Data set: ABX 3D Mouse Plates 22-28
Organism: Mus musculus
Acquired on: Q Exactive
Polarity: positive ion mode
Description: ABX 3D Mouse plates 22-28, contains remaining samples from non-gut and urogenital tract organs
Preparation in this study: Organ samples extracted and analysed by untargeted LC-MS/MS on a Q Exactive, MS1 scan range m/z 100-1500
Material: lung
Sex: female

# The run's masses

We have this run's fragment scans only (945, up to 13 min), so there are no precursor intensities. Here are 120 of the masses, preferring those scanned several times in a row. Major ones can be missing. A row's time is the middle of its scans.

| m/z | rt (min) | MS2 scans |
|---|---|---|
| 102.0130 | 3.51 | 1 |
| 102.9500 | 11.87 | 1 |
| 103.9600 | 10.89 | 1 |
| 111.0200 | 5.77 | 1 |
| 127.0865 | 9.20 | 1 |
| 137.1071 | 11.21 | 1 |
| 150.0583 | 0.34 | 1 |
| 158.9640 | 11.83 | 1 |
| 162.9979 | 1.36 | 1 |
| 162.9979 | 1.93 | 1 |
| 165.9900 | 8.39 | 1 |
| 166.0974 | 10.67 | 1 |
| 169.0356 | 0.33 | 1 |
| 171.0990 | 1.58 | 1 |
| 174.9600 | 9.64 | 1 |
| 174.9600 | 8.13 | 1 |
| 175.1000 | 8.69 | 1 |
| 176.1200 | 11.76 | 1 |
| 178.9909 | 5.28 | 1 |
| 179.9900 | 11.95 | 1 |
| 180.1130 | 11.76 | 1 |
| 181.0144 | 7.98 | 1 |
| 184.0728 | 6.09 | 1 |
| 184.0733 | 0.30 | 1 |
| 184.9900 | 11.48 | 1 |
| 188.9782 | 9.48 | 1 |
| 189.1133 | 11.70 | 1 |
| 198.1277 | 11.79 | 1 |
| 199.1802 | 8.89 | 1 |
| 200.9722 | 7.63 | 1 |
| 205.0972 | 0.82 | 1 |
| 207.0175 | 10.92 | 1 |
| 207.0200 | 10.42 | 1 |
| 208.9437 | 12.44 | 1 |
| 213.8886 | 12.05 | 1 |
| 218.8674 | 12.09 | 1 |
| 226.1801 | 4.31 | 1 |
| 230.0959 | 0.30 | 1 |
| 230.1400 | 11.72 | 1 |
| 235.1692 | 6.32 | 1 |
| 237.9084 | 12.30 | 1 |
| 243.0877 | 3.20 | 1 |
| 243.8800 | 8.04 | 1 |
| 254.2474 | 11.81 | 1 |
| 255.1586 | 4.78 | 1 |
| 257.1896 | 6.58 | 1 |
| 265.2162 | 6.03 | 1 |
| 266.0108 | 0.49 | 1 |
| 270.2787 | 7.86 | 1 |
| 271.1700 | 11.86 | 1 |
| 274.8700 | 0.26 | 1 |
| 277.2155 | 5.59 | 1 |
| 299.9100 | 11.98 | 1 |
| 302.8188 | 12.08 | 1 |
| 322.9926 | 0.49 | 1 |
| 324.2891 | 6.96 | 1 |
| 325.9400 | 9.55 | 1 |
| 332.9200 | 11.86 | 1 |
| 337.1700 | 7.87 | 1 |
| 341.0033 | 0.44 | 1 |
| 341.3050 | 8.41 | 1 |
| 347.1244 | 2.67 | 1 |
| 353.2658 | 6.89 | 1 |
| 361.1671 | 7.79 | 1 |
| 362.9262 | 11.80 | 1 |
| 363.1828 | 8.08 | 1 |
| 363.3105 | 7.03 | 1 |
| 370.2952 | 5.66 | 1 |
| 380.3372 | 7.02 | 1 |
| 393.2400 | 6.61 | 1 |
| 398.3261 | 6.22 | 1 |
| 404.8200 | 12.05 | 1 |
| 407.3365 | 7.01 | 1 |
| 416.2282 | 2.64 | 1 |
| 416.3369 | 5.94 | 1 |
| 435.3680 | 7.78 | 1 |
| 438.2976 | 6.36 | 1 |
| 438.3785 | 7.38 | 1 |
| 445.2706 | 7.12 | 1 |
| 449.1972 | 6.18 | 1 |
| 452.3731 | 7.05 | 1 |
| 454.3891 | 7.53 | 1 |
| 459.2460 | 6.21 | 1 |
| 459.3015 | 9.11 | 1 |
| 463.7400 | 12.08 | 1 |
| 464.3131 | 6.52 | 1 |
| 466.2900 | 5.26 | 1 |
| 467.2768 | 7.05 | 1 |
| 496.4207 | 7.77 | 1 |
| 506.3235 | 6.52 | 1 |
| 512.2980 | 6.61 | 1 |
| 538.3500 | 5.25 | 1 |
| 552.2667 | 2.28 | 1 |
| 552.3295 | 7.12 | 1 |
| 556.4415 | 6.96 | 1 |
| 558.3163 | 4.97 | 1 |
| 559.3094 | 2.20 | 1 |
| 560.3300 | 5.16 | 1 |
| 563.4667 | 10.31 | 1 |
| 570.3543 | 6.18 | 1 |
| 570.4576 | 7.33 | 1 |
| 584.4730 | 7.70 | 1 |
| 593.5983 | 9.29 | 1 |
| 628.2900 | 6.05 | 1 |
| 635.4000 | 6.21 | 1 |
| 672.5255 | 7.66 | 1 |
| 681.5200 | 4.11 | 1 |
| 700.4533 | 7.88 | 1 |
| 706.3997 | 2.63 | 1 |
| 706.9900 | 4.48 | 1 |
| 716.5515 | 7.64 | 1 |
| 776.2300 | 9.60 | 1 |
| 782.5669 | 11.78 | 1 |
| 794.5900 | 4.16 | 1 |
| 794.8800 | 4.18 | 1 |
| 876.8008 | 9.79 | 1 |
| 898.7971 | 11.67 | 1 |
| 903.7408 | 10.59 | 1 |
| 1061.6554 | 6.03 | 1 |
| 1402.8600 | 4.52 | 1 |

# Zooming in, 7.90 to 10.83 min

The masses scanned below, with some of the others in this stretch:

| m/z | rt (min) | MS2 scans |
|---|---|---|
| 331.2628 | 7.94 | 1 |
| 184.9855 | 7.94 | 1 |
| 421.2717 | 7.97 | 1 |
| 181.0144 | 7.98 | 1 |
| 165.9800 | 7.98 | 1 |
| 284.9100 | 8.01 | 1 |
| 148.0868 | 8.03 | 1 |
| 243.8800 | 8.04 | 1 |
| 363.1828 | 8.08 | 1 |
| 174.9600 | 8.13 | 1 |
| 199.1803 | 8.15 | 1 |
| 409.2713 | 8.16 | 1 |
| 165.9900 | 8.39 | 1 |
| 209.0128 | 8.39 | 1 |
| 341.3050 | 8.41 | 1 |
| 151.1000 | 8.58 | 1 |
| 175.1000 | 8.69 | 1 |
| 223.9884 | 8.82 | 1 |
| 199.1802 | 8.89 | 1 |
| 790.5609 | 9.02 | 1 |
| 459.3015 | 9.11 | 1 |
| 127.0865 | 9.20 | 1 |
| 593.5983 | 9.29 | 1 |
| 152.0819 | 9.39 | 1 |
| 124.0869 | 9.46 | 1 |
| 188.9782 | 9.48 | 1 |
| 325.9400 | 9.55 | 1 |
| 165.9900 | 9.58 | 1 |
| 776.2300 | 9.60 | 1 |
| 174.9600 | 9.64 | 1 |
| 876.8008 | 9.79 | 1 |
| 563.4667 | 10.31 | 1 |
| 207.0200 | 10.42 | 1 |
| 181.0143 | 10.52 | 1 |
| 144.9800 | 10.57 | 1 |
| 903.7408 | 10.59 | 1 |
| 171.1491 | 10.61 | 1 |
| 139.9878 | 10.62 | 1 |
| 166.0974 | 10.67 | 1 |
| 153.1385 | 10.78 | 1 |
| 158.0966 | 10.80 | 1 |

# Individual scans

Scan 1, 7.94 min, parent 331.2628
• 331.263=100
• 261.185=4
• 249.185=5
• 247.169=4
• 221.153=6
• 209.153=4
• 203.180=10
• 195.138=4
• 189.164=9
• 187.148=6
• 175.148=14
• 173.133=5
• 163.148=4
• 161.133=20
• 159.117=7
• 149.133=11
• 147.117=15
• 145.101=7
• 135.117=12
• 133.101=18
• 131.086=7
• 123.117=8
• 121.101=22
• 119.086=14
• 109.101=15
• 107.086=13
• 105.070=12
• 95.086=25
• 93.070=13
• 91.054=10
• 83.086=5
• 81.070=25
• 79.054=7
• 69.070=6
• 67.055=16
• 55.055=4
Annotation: A weak lead: FA 22:4;O, C22H36O3, [M+H-H2O]+. Estimated probability 0.84.
Peaks:
- 55.055 = C4H7+
- 67.055 = C5H7+
- 69.070 = C5H9+
- 79.054 = C6H7+
- 81.070 = C6H9+
- 83.086 = C6H11+
- 91.054 = C7H7+
- 93.070 = C7H9+
- 95.086 = C7H11+
- 105.070 = C8H9+
- 107.086 = C8H11+
- 109.101 = C8H13+
- 119.086 = C9H11+
- 121.101 = C9H13+
- 123.117 = C9H15+
- 131.086 = C10H11+
- 133.101 = C10H13+
- 135.117 = C10H15+
- 145.101 = C11H13+
- 147.117 = C11H15+
- 149.133 = C11H17+
- 159.117 = C12H15+
- 161.133 = C12H17+
- 163.148 = C12H19+
- 173.133 = C13H17+
- 175.148 = C13H19+
- 187.148 = C14H19+
- 189.164 = C14H21+
- 195.138 = C12H19O2+
- 203.180 = C15H23+
- 209.153 = C13H21O2+
- 221.153 = C14H21O2+
- 247.169 = C16H23O2+
- 249.185 = C16H25O2+
- 261.185 = C17H25O2+
- 331.263 = precursor

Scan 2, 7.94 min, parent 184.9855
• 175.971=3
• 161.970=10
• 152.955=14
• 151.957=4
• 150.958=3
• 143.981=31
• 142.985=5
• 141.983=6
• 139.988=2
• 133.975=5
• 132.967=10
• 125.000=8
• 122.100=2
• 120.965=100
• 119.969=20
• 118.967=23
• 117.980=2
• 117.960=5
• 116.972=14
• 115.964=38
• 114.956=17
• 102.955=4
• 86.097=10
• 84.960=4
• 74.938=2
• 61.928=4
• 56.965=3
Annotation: Likely inorganic or metal-containing ion. Estimated probability 0.80.

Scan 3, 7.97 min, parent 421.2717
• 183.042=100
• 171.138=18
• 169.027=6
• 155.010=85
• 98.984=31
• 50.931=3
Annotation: Ion formula probably C21H42O6P+. Estimated probability 0.58.
Peaks:
- 98.984 = H4O4P+
- 155.010 = C3H8O5P+
- 169.027 = C4H10O5P+
- 171.138 = C10H19O2+
- 183.042 = C5H12O5P+

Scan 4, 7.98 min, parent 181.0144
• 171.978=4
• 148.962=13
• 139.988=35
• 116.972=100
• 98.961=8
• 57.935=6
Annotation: Likely inorganic or metal-containing ion. Estimated probability 0.80.

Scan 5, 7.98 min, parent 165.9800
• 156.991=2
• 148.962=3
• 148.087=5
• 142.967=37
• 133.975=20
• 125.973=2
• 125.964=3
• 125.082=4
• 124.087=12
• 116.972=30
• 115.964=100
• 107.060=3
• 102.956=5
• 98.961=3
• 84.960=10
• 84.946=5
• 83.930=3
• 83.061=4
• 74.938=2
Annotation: Likely inorganic or metal-containing ion. Estimated probability 0.80.

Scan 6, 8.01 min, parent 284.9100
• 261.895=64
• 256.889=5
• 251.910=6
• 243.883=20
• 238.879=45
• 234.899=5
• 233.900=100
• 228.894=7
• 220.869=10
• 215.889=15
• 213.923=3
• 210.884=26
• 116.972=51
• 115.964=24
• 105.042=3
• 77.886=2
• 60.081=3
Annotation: Likely inorganic or metal-containing ion. Estimated probability 0.80.

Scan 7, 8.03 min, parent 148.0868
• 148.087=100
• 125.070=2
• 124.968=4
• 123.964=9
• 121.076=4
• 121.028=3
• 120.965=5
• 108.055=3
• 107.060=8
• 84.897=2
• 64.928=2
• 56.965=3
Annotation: Ion formula probably C8H10N3+.

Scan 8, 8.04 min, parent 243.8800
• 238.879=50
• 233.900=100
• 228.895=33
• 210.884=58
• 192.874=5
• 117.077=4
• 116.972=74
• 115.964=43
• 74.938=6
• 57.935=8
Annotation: Likely inorganic or metal-containing ion. Estimated probability 0.80.

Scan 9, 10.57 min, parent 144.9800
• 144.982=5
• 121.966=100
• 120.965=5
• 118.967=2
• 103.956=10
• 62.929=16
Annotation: Likely inorganic or metal-containing ion. Estimated probability 0.80.

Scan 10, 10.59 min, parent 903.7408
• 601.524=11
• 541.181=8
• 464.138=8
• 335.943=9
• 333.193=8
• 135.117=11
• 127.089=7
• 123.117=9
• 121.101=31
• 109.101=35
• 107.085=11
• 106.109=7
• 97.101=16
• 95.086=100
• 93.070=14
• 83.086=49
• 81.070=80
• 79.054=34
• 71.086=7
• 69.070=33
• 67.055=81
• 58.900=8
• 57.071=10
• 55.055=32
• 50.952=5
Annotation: Low-mass fragments fit 135.117 C10H15+, 123.117 C9H15+, 121.101 C9H13+, 109.101 C8H13+, 107.085 C8H11+, 97.101 C7H13+, 95.086 C7H11+, 93.070 C7H9+, 83.086 C6H11+, 81.070 C6H9+, 79.054 C6H7+, 71.086 C5H11+, 69.070 C5H9+, 67.055 C5H7+, 55.055 C4H7+.

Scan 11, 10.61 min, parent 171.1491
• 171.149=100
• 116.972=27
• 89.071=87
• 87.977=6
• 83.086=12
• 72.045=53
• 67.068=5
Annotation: [M+H]+ of C9H18N2O; best candidate, uncertain: 3-Cyclohexyl-1,1-dimethylurea, CN(C)C(=O)NC1CCCCC1. Estimated probability 0.57.
Structure candidates for C9H18N2O [M+H]+, most likely first:
- 3-Cyclohexyl-1,1-dimethylurea, CN(C)C(=O)NC1CCCCC1 0.57
- not listed 0.43
Peaks:
- 72.045 = C3H6NO+
- 83.086 = C6H11+
- 89.071 = C3H9N2O+
- 171.149 = precursor

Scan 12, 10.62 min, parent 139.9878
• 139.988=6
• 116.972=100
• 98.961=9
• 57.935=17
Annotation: Likely inorganic or metal-containing ion. Estimated probability 0.80.

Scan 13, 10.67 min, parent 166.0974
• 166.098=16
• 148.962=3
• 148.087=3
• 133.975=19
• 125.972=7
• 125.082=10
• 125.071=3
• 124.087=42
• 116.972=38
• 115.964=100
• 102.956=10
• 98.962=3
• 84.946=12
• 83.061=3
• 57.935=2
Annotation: Composition C8H12N3O+; not identified further. This scan alone may not settle the call. Some main peaks are unassigned, so the spectrum may be mixed.

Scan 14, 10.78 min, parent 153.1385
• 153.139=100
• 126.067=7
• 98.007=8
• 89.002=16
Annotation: Ion formula probably C9H17N2+.

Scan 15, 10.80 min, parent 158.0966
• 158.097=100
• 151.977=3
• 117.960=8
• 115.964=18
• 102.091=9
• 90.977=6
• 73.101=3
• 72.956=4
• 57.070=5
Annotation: Likely inorganic or metal-containing ion. This scan alone may not settle the call. Estimated probability 0.78.

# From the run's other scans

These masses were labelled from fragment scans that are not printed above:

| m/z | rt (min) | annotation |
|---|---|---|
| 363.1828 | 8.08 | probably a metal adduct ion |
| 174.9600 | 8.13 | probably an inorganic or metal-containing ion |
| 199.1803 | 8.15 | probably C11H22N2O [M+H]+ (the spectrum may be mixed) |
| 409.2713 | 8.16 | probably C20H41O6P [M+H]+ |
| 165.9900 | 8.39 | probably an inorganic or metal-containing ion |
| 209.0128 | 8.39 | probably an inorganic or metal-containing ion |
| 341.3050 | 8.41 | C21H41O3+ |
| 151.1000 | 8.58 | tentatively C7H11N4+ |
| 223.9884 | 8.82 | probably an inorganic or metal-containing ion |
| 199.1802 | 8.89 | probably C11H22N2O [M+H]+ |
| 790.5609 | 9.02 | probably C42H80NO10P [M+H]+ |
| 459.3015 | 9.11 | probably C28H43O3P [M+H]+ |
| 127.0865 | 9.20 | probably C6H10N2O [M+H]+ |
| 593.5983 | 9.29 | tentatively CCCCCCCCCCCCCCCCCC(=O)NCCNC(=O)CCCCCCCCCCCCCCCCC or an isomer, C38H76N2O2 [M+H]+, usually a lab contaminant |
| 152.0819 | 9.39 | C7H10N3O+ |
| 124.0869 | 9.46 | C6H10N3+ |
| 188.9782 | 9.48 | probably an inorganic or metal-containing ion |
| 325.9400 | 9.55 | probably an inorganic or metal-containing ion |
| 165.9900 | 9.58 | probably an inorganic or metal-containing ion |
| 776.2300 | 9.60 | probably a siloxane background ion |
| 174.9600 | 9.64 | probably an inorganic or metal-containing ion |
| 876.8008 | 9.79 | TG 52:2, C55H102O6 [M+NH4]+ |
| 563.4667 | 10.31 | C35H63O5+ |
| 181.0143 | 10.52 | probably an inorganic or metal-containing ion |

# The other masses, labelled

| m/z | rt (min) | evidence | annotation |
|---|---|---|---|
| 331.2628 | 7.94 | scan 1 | tentatively FA 22:4;O, C22H36O3 [M+H-H2O]+ |
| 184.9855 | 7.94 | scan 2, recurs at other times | probably an inorganic or metal-containing ion (perhaps background, or a peak's tail) |
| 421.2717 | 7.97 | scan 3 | tentatively C21H42O6P+ |
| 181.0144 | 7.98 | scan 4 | probably an inorganic or metal-containing ion |
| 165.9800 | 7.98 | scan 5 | probably an inorganic or metal-containing ion |
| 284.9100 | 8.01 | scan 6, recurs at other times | probably an inorganic or metal-containing ion (perhaps background, or a peak's tail) |
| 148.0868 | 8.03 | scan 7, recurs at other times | tentatively C8H10N3+ (perhaps background, or a peak's tail) |
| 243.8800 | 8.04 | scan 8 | probably an inorganic or metal-containing ion |
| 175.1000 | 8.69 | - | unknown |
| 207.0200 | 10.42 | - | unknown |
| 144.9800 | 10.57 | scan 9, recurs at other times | probably an inorganic or metal-containing ion (perhaps background, or a peak's tail) |
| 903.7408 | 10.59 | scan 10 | unknown |
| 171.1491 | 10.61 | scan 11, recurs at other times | tentatively 3-Cyclohexyl-1,1-dimethylurea, C9H18N2O [M+H]+ (perhaps background, or a peak's tail) |
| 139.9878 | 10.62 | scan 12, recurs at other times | probably an inorganic or metal-containing ion (perhaps background, or a peak's tail) |
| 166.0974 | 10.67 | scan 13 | probably C8H12N3O+ (the spectrum may be mixed) |
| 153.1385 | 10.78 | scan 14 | tentatively C9H17N2+ |
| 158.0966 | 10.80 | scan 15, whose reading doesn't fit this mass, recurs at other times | unknown (perhaps background, or a peak's tail) |